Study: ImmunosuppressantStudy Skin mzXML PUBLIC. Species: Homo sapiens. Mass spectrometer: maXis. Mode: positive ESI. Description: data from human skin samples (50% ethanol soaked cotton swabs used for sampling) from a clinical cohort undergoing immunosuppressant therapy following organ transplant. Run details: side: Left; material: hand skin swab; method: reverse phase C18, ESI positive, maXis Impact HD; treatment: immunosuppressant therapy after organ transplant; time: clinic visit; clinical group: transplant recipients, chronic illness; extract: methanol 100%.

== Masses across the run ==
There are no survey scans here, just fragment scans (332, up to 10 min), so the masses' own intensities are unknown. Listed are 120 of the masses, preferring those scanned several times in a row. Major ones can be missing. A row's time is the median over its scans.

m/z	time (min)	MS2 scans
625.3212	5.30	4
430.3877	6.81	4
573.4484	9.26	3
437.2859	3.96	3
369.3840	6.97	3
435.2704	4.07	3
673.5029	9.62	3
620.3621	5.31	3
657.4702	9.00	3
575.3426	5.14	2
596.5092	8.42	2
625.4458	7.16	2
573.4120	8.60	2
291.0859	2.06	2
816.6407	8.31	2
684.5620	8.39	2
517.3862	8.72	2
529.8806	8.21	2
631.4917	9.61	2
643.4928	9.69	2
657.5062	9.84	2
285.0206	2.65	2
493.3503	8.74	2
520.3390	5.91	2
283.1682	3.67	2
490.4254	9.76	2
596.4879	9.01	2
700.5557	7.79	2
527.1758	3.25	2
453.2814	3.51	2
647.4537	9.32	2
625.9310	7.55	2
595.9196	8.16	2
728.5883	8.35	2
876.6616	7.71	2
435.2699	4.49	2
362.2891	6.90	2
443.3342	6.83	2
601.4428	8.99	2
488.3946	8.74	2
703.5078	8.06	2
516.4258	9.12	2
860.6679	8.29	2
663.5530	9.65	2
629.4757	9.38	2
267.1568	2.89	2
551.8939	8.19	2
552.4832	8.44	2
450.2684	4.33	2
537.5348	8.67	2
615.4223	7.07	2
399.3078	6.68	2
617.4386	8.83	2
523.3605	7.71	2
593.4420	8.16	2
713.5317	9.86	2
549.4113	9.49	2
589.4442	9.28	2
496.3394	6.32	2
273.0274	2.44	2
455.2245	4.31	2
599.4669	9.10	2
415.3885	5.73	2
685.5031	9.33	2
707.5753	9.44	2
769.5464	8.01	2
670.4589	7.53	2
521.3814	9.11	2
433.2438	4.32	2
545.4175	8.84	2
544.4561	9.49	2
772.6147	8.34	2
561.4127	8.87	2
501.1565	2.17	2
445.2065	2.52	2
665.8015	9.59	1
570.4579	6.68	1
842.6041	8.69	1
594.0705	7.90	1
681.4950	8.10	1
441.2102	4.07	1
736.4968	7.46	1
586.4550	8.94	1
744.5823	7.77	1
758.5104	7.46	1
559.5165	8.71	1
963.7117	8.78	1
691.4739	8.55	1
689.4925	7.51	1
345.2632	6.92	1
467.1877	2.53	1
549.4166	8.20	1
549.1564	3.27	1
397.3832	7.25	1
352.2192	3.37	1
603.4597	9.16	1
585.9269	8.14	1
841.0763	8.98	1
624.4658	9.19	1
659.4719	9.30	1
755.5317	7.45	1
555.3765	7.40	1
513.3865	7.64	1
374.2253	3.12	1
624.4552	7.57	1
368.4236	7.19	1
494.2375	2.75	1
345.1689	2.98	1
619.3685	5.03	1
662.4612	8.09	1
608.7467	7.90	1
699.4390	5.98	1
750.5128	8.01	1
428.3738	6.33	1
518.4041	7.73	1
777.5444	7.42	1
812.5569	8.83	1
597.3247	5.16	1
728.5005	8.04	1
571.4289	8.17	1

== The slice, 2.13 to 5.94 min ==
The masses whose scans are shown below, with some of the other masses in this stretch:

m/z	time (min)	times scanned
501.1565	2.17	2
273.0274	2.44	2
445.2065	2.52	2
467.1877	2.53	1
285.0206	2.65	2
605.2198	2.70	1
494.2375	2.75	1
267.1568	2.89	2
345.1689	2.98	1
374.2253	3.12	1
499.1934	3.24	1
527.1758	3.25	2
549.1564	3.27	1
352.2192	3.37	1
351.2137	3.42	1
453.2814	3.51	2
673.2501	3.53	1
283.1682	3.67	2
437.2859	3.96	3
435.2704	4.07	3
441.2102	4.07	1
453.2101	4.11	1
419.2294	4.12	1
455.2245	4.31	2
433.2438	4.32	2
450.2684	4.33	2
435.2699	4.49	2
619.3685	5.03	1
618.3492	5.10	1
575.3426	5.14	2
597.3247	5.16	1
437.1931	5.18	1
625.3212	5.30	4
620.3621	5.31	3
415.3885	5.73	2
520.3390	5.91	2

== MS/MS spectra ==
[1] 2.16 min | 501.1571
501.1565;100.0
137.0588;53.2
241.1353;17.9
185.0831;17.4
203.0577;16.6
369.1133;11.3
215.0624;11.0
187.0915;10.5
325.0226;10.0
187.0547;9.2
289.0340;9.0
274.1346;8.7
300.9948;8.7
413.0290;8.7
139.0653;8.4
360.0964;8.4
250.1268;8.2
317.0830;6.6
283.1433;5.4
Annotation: Best ion formula, uncertain: C20H30NaO13+. This scan alone may not settle the call.

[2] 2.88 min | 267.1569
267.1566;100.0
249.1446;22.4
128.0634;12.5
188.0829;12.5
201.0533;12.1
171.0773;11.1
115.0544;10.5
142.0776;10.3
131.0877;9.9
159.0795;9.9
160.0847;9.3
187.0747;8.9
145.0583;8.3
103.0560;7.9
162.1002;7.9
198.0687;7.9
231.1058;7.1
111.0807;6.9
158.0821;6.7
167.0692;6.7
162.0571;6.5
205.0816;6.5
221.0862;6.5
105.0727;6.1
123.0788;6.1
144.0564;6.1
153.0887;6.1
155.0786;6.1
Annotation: Best ion formula, uncertain: C13H24NaO4+. This scan alone may not settle the call.

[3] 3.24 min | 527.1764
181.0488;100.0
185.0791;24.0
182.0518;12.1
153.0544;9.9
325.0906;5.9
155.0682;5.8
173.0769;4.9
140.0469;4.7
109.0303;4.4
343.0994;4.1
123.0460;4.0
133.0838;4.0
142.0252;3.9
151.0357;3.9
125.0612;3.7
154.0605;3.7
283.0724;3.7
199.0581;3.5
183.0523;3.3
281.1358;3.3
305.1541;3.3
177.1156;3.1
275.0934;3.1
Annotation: Tentatively COc1cc(C(=O)OCC2OC(Oc3cc(OC)c(OC)c(OC)c3)C(O)C(O)C2O)cc(OC)c1O or a related isomer (C24H30O13, [M+H]+). This scan alone may not settle the call.
Peak formulas, by exact mass: 325.0906 C15H17O8+; 181.0488 C9H9O4+; 153.0544 C8H9O3+
Possible structures for C24H30O13 [M+H]+ (probability): 0.21 COc1cc(C(=O)OCC2OC(Oc3cc(OC)c(OC)c(OC)c3)C(O)C(O)C2O)cc(OC)c1O; 0.05 COc1cc(OC)c(OC2OC(COC(=O)c3cc(OC)c(O)c(OC)c3)C(O)C(O)C2O)c(OC)c1 (in silico); 0.05 COc1cc(C(=O)OCC2OC(Oc3c(OC)cc(CO)cc3OC)C(O)C(O)C2O)cc(OC)c1O (in silico); 0.69 other

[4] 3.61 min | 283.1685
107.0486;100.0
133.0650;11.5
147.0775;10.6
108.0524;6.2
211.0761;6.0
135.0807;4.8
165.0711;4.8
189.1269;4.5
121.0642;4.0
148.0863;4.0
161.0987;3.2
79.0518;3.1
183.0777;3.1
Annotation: Composition C19H23O2+; not identified further. This scan alone may not settle the call.
Peak formulas, by exact mass: 211.0761 C14H11O2+ loss of C5H12; 189.1269 C13H17O+ loss of C6H6O; 135.0807 C9H11O+; 133.0650 C9H9O+; 107.0486 C7H7O+

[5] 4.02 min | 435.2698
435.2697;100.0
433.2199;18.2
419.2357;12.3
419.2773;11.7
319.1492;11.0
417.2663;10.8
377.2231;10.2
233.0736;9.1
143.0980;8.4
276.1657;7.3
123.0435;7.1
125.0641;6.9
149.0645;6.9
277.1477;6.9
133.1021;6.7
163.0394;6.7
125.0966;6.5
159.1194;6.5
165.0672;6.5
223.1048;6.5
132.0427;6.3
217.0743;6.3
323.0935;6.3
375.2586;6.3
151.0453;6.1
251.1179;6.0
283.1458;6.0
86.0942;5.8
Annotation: Small ions: 133.1021 C10H13+, 125.0966 C8H13O+.

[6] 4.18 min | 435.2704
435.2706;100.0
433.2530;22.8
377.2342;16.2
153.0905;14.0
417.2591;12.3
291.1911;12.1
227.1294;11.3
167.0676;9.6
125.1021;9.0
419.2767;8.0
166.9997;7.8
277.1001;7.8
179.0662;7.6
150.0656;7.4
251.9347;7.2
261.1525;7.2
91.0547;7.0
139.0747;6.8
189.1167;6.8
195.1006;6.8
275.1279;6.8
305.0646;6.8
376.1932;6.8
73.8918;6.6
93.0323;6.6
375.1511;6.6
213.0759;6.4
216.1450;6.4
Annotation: Precursor loses H2O to 417.2591. Small ions: 91.0547 C7H7+. Commonly read as 91.0547 (benzyl or tropylium), though other structures fit.

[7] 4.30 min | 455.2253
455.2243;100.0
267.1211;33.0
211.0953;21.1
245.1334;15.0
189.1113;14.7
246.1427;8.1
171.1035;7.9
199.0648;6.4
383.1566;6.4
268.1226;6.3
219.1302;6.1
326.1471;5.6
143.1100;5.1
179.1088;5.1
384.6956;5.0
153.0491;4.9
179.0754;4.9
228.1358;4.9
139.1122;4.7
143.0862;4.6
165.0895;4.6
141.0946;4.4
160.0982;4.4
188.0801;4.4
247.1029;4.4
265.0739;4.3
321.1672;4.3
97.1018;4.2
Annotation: Best ion formula, uncertain: C21H36NaO9+.
Peak formulas, by exact mass: 455.2243 precursor; 321.1672 C16H26NaO5+; 245.1334 C19H17+; 189.1113 C9H17O4+; 188.0801 C10H13NaO2+•; 165.0895 C8H14NaO2+; 143.0862 C11H11+; 139.1122 C9H15O+; 97.1018 C7H13+

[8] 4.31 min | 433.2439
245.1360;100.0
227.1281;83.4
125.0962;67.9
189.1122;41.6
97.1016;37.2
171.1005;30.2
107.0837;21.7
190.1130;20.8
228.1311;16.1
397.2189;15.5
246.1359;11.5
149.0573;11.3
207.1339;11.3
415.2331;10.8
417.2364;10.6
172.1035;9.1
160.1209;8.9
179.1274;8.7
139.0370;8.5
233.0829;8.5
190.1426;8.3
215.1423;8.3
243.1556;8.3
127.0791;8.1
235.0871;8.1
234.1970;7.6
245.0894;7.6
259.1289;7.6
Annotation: Best ion formula, uncertain: C21H37O9+.

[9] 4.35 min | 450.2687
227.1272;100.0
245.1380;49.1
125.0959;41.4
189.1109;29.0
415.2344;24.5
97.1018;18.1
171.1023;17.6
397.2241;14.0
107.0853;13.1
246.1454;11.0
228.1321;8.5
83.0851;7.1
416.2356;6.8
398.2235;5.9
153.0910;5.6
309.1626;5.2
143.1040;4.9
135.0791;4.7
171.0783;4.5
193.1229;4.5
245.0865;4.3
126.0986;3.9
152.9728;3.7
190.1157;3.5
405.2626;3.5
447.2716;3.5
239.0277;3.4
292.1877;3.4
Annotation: Best ion formula, uncertain: C21H40NO9+.
Peak formulas, by exact mass: 415.2344 C21H35O8+ loss of H2O + NH3; 397.2241 C21H33O7+ loss of 2 H2O + NH3; 245.1380 C12H21O5+; 245.0865 C7H17O9+; 227.1272 C12H19O4+; 193.1229 C12H17O2+; 171.1023 C9H15O3+; 153.0910 C9H13O2+; 125.0959 C8H13O+; 107.0853 C8H11+; 97.1018 C7H13+; 83.0851 C6H11+

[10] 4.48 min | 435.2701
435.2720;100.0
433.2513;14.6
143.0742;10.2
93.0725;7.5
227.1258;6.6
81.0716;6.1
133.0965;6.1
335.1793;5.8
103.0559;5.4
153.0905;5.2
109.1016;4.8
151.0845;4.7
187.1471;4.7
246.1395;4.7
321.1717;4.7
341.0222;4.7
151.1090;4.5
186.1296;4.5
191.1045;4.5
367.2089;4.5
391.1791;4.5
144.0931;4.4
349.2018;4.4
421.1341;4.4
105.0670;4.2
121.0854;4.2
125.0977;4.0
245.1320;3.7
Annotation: Precursor loses C5H8 to 367.2089. Small ions: 133.0965 C5H13N2O2+, 121.0854 C5H13O3+, 109.1016 C8H13+.

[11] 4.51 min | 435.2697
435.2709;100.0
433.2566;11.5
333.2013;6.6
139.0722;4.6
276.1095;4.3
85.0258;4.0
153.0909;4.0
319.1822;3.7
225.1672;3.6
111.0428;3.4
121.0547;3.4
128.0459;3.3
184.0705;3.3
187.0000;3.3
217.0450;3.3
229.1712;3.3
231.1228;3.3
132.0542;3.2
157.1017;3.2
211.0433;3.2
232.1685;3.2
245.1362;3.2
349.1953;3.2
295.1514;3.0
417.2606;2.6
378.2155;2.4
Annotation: Precursor loses H2O to 417.2606. Small ions: 157.1017 C12H13+.

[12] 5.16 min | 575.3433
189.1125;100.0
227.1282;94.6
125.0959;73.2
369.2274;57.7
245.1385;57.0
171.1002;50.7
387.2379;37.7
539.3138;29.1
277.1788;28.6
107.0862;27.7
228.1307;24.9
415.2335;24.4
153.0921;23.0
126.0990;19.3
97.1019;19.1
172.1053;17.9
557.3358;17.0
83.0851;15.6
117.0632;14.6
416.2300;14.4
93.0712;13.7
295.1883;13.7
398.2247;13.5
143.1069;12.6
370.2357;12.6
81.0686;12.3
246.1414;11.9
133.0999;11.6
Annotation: Best ion formula, uncertain: C29H51O11+.
Peak formulas, by exact mass: 557.3358 C29H49O10+ loss of H2O; 415.2335 C21H35O8+; 387.2379 C20H35O7+; 370.2357 C20H34O6+•; 369.2274 C20H33O6+; 277.1788 C17H25O3+; 245.1385 C12H21O5+; 227.1282 C12H19O4+; 189.1125 C9H17O4+; 143.1069 C8H15O2+; 125.0959 C8H13O+; 107.0862 C8H11+; 97.1019 C7H13+; 83.0851 C6H11+

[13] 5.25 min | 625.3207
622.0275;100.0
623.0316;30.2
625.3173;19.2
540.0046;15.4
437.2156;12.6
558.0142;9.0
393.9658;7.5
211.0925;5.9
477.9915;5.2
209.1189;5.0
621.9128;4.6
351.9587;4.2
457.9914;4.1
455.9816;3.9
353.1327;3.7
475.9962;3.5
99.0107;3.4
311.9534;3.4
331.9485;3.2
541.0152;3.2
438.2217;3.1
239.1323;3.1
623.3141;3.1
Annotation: Best ion formula, uncertain: C30H50NaO12+. This scan alone may not settle the call. Much of the strong signal is not assigned to this ion.

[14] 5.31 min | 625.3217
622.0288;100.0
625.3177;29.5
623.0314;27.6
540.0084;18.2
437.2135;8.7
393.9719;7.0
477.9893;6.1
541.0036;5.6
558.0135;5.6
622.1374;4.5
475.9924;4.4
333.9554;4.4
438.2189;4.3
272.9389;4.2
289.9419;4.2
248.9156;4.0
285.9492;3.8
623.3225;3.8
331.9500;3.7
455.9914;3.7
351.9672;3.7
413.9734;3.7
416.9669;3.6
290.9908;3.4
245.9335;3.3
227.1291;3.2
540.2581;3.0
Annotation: Best ion formula, uncertain: C30H50NaO12+. This scan alone may not settle the call. Much of the strong signal is not assigned to this ion.

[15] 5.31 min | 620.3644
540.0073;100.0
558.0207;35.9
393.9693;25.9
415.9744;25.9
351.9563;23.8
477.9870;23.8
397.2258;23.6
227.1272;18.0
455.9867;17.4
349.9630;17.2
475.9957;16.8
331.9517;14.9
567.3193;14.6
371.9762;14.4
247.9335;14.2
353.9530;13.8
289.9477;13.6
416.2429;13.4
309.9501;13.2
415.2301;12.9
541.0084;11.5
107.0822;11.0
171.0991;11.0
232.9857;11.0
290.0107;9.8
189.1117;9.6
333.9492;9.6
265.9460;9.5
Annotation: Composition C30H54NO12+; not identified further. This scan alone may not settle the call. Much of the strong signal is not assigned to this ion.

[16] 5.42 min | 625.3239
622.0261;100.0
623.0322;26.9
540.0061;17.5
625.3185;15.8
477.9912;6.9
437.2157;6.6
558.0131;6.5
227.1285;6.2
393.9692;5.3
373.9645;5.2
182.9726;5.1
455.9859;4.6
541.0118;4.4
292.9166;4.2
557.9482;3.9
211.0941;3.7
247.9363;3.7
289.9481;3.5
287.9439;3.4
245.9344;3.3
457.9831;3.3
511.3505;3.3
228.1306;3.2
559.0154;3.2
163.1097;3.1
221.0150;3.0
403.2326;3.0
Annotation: Best ion formula, uncertain: C30H50NaO12+. This scan alone may not settle the call. Much of the strong signal is not assigned to this ion.

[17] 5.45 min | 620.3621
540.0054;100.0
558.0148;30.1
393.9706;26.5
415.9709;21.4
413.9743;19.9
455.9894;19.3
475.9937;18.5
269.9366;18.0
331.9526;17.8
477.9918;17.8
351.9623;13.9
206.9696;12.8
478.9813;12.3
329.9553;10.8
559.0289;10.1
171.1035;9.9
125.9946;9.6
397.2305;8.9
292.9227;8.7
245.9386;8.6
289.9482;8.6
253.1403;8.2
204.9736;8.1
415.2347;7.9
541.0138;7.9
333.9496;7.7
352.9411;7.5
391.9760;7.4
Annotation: Composition C30H54NO12+; not identified further. This scan alone may not settle the call. Much of the strong signal is not assigned to this ion.

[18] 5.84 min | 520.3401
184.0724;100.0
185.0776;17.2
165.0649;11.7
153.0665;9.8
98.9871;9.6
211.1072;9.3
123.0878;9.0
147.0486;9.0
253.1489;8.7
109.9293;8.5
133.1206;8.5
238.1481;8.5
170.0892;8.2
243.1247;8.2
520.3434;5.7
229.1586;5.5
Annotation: Likely the lipid LPC 18:2 (C26H50NO7P, [M+H]+).
Peak formulas, by exact mass: 520.3434 precursor; 229.1586 C16H21O+; 184.0724 C5H15NO4P+

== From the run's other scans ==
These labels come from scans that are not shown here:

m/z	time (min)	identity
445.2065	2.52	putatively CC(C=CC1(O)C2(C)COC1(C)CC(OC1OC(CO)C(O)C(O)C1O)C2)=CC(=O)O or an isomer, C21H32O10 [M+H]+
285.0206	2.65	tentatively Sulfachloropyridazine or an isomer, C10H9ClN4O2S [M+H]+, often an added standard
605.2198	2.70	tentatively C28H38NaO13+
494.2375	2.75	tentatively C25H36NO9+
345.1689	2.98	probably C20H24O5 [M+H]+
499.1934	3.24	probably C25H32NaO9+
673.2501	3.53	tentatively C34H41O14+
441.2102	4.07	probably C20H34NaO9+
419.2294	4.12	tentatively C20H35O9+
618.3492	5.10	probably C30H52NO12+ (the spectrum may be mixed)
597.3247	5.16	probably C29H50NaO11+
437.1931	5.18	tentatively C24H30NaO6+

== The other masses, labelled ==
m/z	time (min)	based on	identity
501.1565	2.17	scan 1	tentatively C20H30NaO13+
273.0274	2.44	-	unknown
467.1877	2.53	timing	probably [M+Na]+ of the molecule that gives 445.2065 (C21H32O10)
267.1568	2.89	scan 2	tentatively C13H24NaO4+
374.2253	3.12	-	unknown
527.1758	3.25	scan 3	tentatively COc1cc(C(=O)OCC2OC(Oc3cc(OC)c(OC)c(OC)c3)C(O)C(O)C2O)cc(OC)c1O or an isomer, C24H30O13 [M+H]+
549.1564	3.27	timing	probably [M+Na]+ of the molecule that gives 527.1758 (C24H30O13)
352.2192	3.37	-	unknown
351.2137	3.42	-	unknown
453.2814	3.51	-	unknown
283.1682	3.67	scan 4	probably C19H23O2+
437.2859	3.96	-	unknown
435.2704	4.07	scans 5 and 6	unknown
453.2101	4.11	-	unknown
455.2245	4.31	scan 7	tentatively C21H36NaO9+
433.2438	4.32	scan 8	tentatively C21H37O9+
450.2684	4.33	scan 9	tentatively C21H40NO9+
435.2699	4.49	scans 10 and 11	unknown
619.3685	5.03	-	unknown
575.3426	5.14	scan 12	tentatively C29H51O11+
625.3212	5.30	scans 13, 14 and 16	tentatively C30H50NaO12+ (the spectrum may be mixed)
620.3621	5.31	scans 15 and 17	probably C30H54NO12+ (the spectrum may be mixed)
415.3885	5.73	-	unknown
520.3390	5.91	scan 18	likely LPC 18:2, C26H50NO7P [M+H]+

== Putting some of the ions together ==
- At 2.52 min, 2 masses probably come from one molecule, putatively CC(C=CC1(O)C2(C)COC1(C)CC(OC1OC(CO)C(O)C(O)C1O)C2)=CC(=O)O or an isomer (C21H32O10): 445.2065 [M+H]+ and 467.1877 [M+Na]+.
- At 3.25 min, 2 masses probably come from one molecule, tentatively COc1cc(C(=O)OCC2OC(Oc3cc(OC)c(OC)c(OC)c3)C(O)C(O)C2O)cc(OC)c1O or an isomer (C24H30O13): 527.1758 [M+H]+ and 549.1564 [M+Na]+.